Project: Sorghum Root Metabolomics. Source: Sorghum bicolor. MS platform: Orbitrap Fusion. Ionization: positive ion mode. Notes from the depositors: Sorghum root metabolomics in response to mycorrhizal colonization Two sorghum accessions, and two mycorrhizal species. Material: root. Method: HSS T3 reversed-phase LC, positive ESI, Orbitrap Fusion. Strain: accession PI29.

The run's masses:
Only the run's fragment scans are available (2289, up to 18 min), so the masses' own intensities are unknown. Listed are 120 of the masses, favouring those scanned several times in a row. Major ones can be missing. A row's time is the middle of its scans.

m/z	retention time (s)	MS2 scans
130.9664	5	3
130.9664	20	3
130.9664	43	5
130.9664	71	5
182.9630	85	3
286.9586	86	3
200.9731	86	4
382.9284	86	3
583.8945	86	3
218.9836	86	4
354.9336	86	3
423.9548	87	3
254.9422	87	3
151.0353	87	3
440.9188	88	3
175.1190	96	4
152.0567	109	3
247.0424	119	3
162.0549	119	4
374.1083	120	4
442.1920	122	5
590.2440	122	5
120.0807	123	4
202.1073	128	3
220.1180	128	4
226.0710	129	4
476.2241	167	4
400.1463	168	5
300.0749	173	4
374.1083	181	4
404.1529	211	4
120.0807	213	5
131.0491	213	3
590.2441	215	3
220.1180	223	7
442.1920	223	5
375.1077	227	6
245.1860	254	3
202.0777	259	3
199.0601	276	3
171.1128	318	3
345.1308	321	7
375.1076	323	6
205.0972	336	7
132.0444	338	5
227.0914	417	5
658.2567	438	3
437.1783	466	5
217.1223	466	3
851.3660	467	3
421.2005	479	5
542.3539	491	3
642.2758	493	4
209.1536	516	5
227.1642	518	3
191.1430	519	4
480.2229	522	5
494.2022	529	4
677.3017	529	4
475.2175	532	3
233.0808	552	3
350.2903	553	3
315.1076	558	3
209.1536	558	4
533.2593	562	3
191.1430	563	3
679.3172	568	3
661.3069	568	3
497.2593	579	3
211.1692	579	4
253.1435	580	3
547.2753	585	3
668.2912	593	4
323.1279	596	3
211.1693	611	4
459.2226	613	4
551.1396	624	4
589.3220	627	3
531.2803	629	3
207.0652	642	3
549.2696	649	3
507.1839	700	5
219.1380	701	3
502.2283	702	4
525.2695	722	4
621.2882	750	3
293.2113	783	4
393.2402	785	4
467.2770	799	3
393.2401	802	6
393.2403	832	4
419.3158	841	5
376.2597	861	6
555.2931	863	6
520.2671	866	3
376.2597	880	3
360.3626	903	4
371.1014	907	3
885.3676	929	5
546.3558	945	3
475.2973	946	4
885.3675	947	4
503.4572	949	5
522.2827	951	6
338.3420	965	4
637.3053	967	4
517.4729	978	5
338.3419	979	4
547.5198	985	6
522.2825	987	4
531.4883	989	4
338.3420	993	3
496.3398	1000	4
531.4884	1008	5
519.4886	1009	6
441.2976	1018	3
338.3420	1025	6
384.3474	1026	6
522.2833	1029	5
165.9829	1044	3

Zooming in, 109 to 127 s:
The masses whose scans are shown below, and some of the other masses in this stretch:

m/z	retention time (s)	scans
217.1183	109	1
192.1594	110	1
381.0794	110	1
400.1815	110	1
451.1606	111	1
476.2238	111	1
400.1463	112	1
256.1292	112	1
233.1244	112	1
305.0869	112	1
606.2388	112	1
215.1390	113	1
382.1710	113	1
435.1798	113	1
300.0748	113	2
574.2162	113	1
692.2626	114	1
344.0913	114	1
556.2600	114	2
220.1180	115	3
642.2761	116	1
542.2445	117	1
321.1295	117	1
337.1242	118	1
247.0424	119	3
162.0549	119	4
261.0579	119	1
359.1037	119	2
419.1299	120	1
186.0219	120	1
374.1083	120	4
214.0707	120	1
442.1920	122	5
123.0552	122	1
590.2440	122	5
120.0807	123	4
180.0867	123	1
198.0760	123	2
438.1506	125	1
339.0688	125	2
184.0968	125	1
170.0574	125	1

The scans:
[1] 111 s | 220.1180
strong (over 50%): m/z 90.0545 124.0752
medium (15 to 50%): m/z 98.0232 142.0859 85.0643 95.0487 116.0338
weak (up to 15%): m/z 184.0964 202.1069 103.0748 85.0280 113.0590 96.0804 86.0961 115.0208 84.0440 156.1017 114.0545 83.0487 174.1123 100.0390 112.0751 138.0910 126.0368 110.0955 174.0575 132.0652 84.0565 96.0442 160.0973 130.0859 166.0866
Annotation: [M+H]+ of C9H17NO5. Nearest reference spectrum pantothenic acid, CC(C)(CO)C(O)C(=O)NCCC(=O)O; the fit is partial, so an isomer is as likely. Belongs to Organic oxygen compounds / Organooxygen compounds.
Assigned peaks:
  85.0643 = C5H9O+ (loss of C4H9NO4)
  90.0545 = C3H8NO2+ (loss of C6H10O3)
  95.0487 = C6H7O+
  98.0232 = C4H4NO2+
  116.0338 = C4H6NO3+ (loss of C5H12O2)
  124.0752 = C7H10NO+
  142.0859 = C7H12NO2+ (loss of C2H6O3)
  184.0964 = C9H14NO3+ (loss of 2 H2O)
  202.1069 = C9H16NO4+ (loss of H2O)

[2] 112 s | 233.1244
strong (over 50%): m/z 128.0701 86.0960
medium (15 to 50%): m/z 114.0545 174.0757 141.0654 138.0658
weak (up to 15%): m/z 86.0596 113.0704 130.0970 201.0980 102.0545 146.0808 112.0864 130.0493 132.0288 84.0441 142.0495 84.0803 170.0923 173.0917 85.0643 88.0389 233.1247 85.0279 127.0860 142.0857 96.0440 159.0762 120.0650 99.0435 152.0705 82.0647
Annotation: C8H17N4O4+; most likely C8H16N4O4 as [M+H]+. No structure assigned. Likely class: Carboxylic acids and derivatives.
Assigned peaks:
  84.0441 = C4H6NO+ (loss of C4H11N3O3)
  84.0803 = C5H10N+ (loss of C3H7N3O4)
  85.0279 = C4H5O2+ (loss of C4H12N4O2)
  85.0643 = C5H9O+ (loss of C3H8N4O3)
  86.0596 = C4H8NO+ (loss of C4H9N3O3)
  86.0960 = C5H12N+ (loss of C3H5N3O4)
  88.0389 = C3H6NO2+ (loss of C5H11N3O2)
  102.0545 = C4H8NO2+ (loss of C4H9N3O2)
  112.0864 = C5H10N3+ (loss of C3H7NO4)
  113.0704 = C5H9N2O+ (loss of C3H8N2O3)
  114.0545 = C5H8NO2+ (loss of C3H9N3O2)
  128.0701 = C6H10NO2+ (loss of C2H7N3O2)
  130.0493 = C5H8NO3+ (loss of C3H9N3O)
  130.0970 = C5H12N3O+ (loss of C3H5NO3)
  132.0288 = C4H6NO4+ (loss of C4H11N3)
  138.0658 = C6H8N3O+
  141.0654 = C6H9N2O2+ (loss of C2H8N2O2)
  142.0495 = C6H8NO3+ (loss of C2H9N3O)
  146.0808 = C6H12NO3+ (loss of C2H5N3O)
  170.0923 = C7H12N3O2+ (loss of CH5NO2)
  173.0917 = C7H13N2O3+ (loss of CH4N2O)
  174.0757 = C7H12NO4+ (loss of CH5N3)
  201.0980 = C7H13N4O3+ (loss of CH4O)
  233.1247 = precursor

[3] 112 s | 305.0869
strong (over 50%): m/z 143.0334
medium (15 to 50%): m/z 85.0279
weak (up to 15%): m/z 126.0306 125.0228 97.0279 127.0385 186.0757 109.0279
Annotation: C12H17O9+; most likely C12H16O9 as [M+H]+. No structure assigned.
Chance of each structure for C12H16O9 [M+H]+:
  O=c1cc(COC2OC(CO)C(O)C(O)C2O)occ1O (0.45)
  O=c1cc(CO)occ1OC1OC(CO)C(O)C(O)C1O (0.04)
  not listed (0.51)
Assigned peaks:
  85.0279 = C4H5O2+
  97.0279 = C5H5O2+
  125.0228 = C6H5O3+ (loss of C6H12O6)
  126.0306 = C6H6O3+•
  143.0334 = C6H7O4+ (loss of C6H10O5)

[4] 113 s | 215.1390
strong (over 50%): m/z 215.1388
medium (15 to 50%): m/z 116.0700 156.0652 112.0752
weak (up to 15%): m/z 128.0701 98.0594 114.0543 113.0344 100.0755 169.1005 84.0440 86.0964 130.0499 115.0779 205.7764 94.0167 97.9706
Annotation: Composition C10H19N2O3+; not identified further. Likely class: Carboxylic acids and derivatives.
Chance of each structure for C10H19N2O3 [M]+:
  C[N+](C)(C)CC(=O)N1CCCC1C(=O)O (in silico) (0.21)
  not listed (0.79)
Assigned peaks:
  84.0440 = C4H6NO+ (loss of C6H13NO2)
  86.0964 = C5H12N+ (loss of C5H7NO3)
  98.0594 = C5H8NO+ (loss of C5H11NO2)
  100.0755 = C5H10NO+ (loss of C5H9NO2)
  112.0752 = C6H10NO+ (loss of C4H9NO2)
  113.0344 = C4H5N2O2+ (loss of C6H14O)
  114.0543 = C5H8NO2+ (loss of C5H11NO)
  116.0700 = C5H10NO2+ (loss of C5H9NO)
  128.0701 = C6H10NO2+ (loss of C4H9NO)
  130.0499 = C5H8NO3+ (loss of C5H11N)
  156.0652 = C7H10NO3+ (loss of C3H9N)
  215.1388 = precursor

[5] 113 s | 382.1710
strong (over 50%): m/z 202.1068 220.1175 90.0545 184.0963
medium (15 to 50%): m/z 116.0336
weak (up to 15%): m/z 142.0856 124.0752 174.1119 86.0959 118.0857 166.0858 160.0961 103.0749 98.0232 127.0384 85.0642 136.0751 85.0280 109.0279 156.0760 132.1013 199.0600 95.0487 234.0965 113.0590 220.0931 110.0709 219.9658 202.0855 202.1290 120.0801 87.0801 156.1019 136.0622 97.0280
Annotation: Composition C15H28NO10+; not identified further. Likely class: Fatty Acyls.
Assigned peaks:
  85.0280 = C4H5O2+
  85.0642 = C5H9O+
  86.0959 = C5H12N+
  90.0545 = C3H8NO2+
  98.0232 = C4H4NO2+
  103.0749 = C5H11O2+
  109.0279 = C6H5O2+
  116.0336 = C4H6NO3+
  118.0857 = C5H12NO2+
  124.0752 = C7H10NO+
  127.0384 = C6H7O3+
  132.1013 = C6H14NO2+
  136.0751 = C8H10NO+
  142.0856 = C7H12NO2+
  160.0961 = C7H14NO3+
  166.0858 = C9H12NO2+
  174.1119 = C8H16NO3+
  184.0963 = C9H14NO3+ (loss of C6H14O7)
  199.0600 = C9H11O5+
  202.1068 = C9H16NO4+ (loss of C6H12O6)
  220.1175 = C9H18NO5+ (loss of C6H10O5)

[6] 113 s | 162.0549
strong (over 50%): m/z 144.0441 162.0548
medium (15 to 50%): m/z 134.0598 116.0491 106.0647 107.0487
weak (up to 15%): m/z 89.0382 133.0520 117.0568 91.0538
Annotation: C9H8NO2+; most likely C9H7NO2 as [M+H]+. No structure assigned. Likely class: Quinolines and derivatives.
Chance of each structure for C9H7NO2 [M+H]+:
  Quinoline-4,8-diol, Oc1ccnc2c(O)cccc12 (0.06)
  quinoline-2,6-diol, Oc1ccc2nc(O)ccc2c1 (0.05)
  1,5-isoquinolinediol, O=c1[nH]ccc2c(O)cccc12 (0.04)
  4,6-Dihydroxyquinoline, O=c1cc[nH]c2ccc(O)cc12 (0.04)
  not listed (0.81)
Assigned peaks:
  89.0382 = C7H5+ (loss of C2H3NO2)
  106.0647 = C7H8N+ (loss of C2O2)
  107.0487 = C7H7O+ (loss of C2HNO)
  116.0491 = C8H6N+ (loss of CH2O2)
  134.0598 = C8H8NO+ (loss of CO)
  144.0441 = C9H6NO+ (loss of H2O)
  162.0548 = precursor

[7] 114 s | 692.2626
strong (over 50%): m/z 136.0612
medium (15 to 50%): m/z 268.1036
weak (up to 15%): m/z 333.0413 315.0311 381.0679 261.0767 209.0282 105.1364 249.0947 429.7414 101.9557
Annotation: Small ions: 136.0612 C5H6N5+. Tentative formulas, best first: C27H42N5O16+, score 0.10. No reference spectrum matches.

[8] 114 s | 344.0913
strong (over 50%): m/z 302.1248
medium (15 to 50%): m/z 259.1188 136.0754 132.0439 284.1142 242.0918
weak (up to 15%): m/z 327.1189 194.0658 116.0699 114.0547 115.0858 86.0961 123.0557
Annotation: Small ions: 136.0754 C8H10NO+, 116.0699 C5H10NO2+, 115.0858 C5H11N2O+, 114.0547 C5H8NO2+, 86.0961 C5H12N+. Formula: undetermined. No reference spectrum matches.

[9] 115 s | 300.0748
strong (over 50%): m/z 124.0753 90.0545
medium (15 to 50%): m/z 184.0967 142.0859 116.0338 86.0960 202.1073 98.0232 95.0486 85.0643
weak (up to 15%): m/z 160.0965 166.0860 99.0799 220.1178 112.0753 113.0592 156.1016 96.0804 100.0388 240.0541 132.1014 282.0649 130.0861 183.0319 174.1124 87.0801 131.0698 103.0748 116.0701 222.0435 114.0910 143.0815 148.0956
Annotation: C9H18NO8S+; most likely C9H17NO8S as [M+H]+. No structure assigned. Likely class: Carboxylic acids and derivatives.
Chance of each structure for C9H17NO8S [M+H]+:
  CC(C)(COS(=O)(=O)O)C(O)C(=O)NCCC(=O)O (in silico) (0.14)
  CC(C)(CO)C(OS(=O)(=O)O)C(=O)NCCC(=O)O (in silico) (0.04)
  CC(C)(CO)C(O)C(=O)NCCC(=O)OS(=O)(=O)O (0.03)
  not listed (0.79)
Assigned peaks:
  85.0643 = C5H9O+
  86.0960 = C5H12N+
  87.0801 = C5H11O+
  90.0545 = C3H8NO2+
  95.0486 = C6H7O+
  96.0804 = C6H10N+
  98.0232 = C4H4NO2+
  99.0799 = C6H11O+
  100.0388 = C4H6NO2+
  112.0753 = C6H10NO+ (loss of C3H8O7S)
  113.0592 = C6H9O2+ (loss of C3H9NO6S)
  116.0338 = C4H6NO3+ (loss of C5H12O5S)
  124.0753 = C7H10NO+
  130.0861 = C6H12NO2+ (loss of C3H6O6S)
  132.1014 = C6H14NO2+ (loss of C3H4O6S)
  142.0859 = C7H12NO2+ (loss of C2H6O6S)
  156.1016 = C8H14NO2+ (loss of CH4O6S)
  160.0965 = C7H14NO3+ (loss of C2H4O5S)
  174.1124 = C8H16NO3+ (loss of CH2O5S)
  183.0319 = C5H11O5S+ (loss of C4H7NO3)
  202.1073 = C9H16NO4+ (loss of H2O4S)
  220.1178 = C9H18NO5+ (loss of SO3)

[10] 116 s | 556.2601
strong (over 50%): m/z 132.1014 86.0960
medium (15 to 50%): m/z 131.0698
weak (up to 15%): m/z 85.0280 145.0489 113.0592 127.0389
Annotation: Ion formula probably C23H42NO14+.
Assigned peaks:
  86.0960 = C5H12N+
  131.0698 = C6H11O3+
  132.1014 = C6H14NO2+

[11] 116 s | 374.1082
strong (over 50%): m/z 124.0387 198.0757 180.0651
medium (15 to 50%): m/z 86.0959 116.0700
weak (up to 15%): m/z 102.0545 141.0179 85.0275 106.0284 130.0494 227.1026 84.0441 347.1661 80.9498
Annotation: Composition C15H20NO10+; not identified further. Likely class: Organooxygen compounds.
Assigned peaks:
  84.0441 = C4H6NO+
  85.0275 = C4H5O2+
  86.0959 = C5H12N+
  102.0545 = C4H8NO2+
  106.0284 = C6H4NO+
  116.0700 = C5H10NO2+
  124.0387 = C6H6NO2+
  130.0494 = C5H8NO3+
  141.0179 = C6H5O4+
  180.0651 = C9H10NO3+ (loss of C6H10O7)
  198.0757 = C9H12NO4+ (loss of C6H8O6)

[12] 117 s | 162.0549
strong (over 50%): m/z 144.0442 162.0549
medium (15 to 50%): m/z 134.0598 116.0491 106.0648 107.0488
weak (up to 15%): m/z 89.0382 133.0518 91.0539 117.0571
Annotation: C9H8NO2+; most likely C9H7NO2 as [M+H]+. No structure assigned. Likely class: Quinolines and derivatives.
Chance of each structure for C9H7NO2 [M+H]+:
  Quinoline-4,8-diol, Oc1ccnc2c(O)cccc12 (0.06)
  quinoline-2,6-diol, Oc1ccc2nc(O)ccc2c1 (0.05)
  1,5-isoquinolinediol, O=c1[nH]ccc2c(O)cccc12 (0.04)
  4,6-Dihydroxyquinoline, O=c1cc[nH]c2ccc(O)cc12 (0.04)
  not listed (0.81)
Assigned peaks:
  89.0382 = C7H5+ (loss of C2H3NO2)
  106.0648 = C7H8N+ (loss of C2O2)
  107.0488 = C7H7O+ (loss of C2HNO)
  116.0491 = C8H6N+ (loss of CH2O2)
  134.0598 = C8H8NO+ (loss of CO)
  144.0442 = C9H6NO+ (loss of H2O)
  162.0549 = precursor

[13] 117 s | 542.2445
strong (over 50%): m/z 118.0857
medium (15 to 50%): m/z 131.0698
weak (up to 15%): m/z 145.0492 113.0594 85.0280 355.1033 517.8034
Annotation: Ion formula probably C22H40NO14+.
Assigned peaks:
  113.0594 = C6H9O2+
  118.0857 = C5H12NO2+
  131.0698 = C6H11O3+
  145.0492 = C6H9O4+

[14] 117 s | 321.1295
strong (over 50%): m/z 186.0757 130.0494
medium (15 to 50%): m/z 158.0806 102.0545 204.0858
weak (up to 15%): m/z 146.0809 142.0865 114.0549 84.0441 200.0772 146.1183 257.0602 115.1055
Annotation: C12H21N2O8+; most likely C12H20N2O8 as [M+H]+. No structure assigned. Likely class: Carboxylic acids and derivatives.
Chance of each structure for C12H20N2O8 [M+H]+:
  3-epi-3-hydroxy-2'-deoxymugineic acid, O=C(O)C(O)CCNC(CCN1CC(O)C1C(=O)O)C(=O)O (0.14)
  not listed (0.86)
Assigned peaks:
  84.0441 = C4H6NO+
  102.0545 = C4H8NO2+
  114.0549 = C5H8NO2+
  130.0494 = C5H8NO3+ (loss of C7H13NO5)
  142.0865 = C7H12NO2+ (loss of C5H9NO6)
  146.0809 = C6H12NO3+ (loss of C6H9NO5)
  158.0806 = C7H12NO3+ (loss of C5H9NO5)
  186.0757 = C8H12NO4+ (loss of C4H9NO4)
  204.0858 = C8H14NO5+ (loss of C4H7NO3)

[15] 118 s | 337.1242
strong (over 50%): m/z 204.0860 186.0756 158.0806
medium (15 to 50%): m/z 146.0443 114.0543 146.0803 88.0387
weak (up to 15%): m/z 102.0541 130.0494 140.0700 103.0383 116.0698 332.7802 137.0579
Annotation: C12H21N2O9+; most likely C12H20N2O9 as [M+H]+. No structure assigned. Likely class: Carboxylic acids and derivatives.
Chance of each structure for C12H20N2O9 [M+H]+:
  O=C(O)CN(CCC(NCCC(O)C(=O)O)C(=O)O)CC(=O)O (in silico) (0.07)
  O=C(O)CN(CC(=O)O)CC(CCO)N(CC(=O)O)CC(=O)O (0.04)
  O=C(O)CN(CCC(O)CN(CC(=O)O)CC(=O)O)CC(=O)O (in silico) (0.03)
  O=C(O)CC(NCCC(NCCC(O)C(=O)O)C(=O)O)C(=O)O (in silico) (0.03)
  not listed (0.83)
Assigned peaks:
  88.0387 = C3H6NO2+
  102.0541 = C4H8NO2+
  103.0383 = C4H7O3+
  114.0543 = C5H8NO2+
  116.0698 = C5H10NO2+
  130.0494 = C5H8NO3+
  140.0700 = C7H10NO2+ (loss of C5H11NO7)
  146.0443 = C5H8NO4+ (loss of C7H13NO5)
  146.0803 = C6H12NO3+ (loss of C6H9NO6)
  158.0806 = C7H12NO3+ (loss of C5H9NO6)
  186.0756 = C8H12NO4+ (loss of C4H9NO5)
  204.0860 = C8H14NO5+ (loss of C4H7NO4)

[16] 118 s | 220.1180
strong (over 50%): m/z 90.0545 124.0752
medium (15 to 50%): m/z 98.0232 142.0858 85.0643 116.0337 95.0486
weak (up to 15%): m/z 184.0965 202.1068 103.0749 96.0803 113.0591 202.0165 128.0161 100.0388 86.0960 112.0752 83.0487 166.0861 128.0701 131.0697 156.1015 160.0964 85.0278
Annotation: C9H17NO5, seen as [M+H]+. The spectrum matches pantothenic acid, CC(C)(CO)C(O)C(=O)NCCC(=O)O (MSI level 2). (Organic oxygen compounds / Organooxygen compounds).
Assigned peaks:
  85.0643 = C5H9O+ (loss of C4H9NO4)
  90.0545 = C3H8NO2+ (loss of C6H10O3)
  95.0486 = C6H7O+
  98.0232 = C4H4NO2+
  116.0337 = C4H6NO3+ from *C(=O)NCCC(=O)O
  124.0752 = C7H10NO+
  142.0858 = C7H12NO2+ (loss of C2H6O3)
  184.0965 = C9H14NO3+ (loss of 2 H2O)
  202.1068 = C9H16NO4+ (loss of H2O)

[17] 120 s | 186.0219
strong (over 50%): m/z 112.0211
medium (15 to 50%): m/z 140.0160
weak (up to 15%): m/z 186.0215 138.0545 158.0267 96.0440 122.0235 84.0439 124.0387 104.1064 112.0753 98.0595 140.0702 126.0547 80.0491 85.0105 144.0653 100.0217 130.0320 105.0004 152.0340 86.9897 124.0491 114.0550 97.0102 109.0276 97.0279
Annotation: Composition C7H8NO3S+; not identified further. Likely class: Carboxylic acids and derivatives.
Chance of each structure:
  O=C(O)CCC(=O)NC(CS)C(=O)O as [M+H-2H2O]+ (in silico) (0.16)
  2-(2,5-dioxopyrrolidin-1-yl)-3-sulfanylpropanoic acid, O=C(O)C(CS)N1C(=O)CCC1=O as [M+H-H2O]+ (0.04)
  not listed (0.80)
Assigned peaks:
  80.0491 = C5H6N+ (loss of C2H2O3S)
  84.0439 = C4H6NO+ (loss of C3H2O2S)
  85.0105 = C4H5S+ (loss of C3H3NO3)
  96.0440 = C5H6NO+ (loss of C2H2O2S)
  98.0595 = C5H8NO+ (loss of C2O2S)
  112.0211 = C5H6NS+ (loss of C2H2O3)
  122.0235 = C6H4NO2+ (loss of CH4OS)
  124.0387 = C6H6NO2+ (loss of CH2OS)
  126.0547 = C6H8NO2+ (loss of COS)
  138.0545 = C7H8NO2+ (loss of OS)
  140.0160 = C6H6NOS+ (loss of CH2O2)
  158.0267 = C6H8NO2S+ (loss of CO)
  186.0215 = precursor

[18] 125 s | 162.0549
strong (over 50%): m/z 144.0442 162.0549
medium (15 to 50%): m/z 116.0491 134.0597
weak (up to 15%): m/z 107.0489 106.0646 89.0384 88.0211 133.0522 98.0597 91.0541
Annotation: Composition C9H8NO2+; not identified further.
Assigned peaks:
  89.0384 = C7H5+ (loss of C2H3NO2)
  106.0646 = C7H8N+ (loss of C2O2)
  107.0489 = C7H7O+ (loss of C2HNO)
  116.0491 = C8H6N+ (loss of CH2O2)
  134.0597 = C8H8NO+ (loss of CO)
  144.0442 = C9H6NO+ (loss of H2O)
  162.0549 = precursor

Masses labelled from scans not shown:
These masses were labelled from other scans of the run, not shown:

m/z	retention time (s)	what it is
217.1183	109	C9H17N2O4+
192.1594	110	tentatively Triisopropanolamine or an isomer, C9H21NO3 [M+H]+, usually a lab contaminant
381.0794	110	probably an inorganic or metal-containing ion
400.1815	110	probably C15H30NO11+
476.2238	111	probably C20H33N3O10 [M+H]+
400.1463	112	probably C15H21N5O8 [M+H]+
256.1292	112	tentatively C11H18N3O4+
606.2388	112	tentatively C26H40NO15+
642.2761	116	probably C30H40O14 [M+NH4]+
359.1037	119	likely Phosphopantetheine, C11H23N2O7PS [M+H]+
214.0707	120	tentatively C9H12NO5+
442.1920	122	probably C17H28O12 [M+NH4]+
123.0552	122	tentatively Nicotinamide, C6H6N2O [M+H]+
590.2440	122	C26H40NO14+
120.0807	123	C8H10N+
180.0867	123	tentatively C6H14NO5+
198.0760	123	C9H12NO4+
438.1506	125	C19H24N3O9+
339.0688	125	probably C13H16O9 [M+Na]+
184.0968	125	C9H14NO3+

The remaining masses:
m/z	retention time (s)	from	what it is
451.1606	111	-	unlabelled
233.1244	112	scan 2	probably C8H16N4O4 [M+H]+
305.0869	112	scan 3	probably C12H16O9 [M+H]+
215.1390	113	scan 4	C10H19N2O3+
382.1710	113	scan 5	C15H28NO10+
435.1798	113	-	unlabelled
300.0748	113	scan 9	probably C9H17NO8S [M+H]+
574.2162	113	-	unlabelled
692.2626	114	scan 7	unlabelled
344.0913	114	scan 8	unlabelled
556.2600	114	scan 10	tentatively C23H42NO14+
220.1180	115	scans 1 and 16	putatively pantothenic acid, C9H17NO5 [M+H]+
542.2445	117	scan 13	tentatively C22H40NO14+
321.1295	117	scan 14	probably C12H20N2O8 [M+H]+
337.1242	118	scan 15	probably C12H20N2O9 [M+H]+
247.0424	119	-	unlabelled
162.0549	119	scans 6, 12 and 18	probably C9H7NO2 [M+H]+
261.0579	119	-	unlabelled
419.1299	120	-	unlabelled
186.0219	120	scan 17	C7H8NO3S+
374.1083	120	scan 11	C15H20NO10+
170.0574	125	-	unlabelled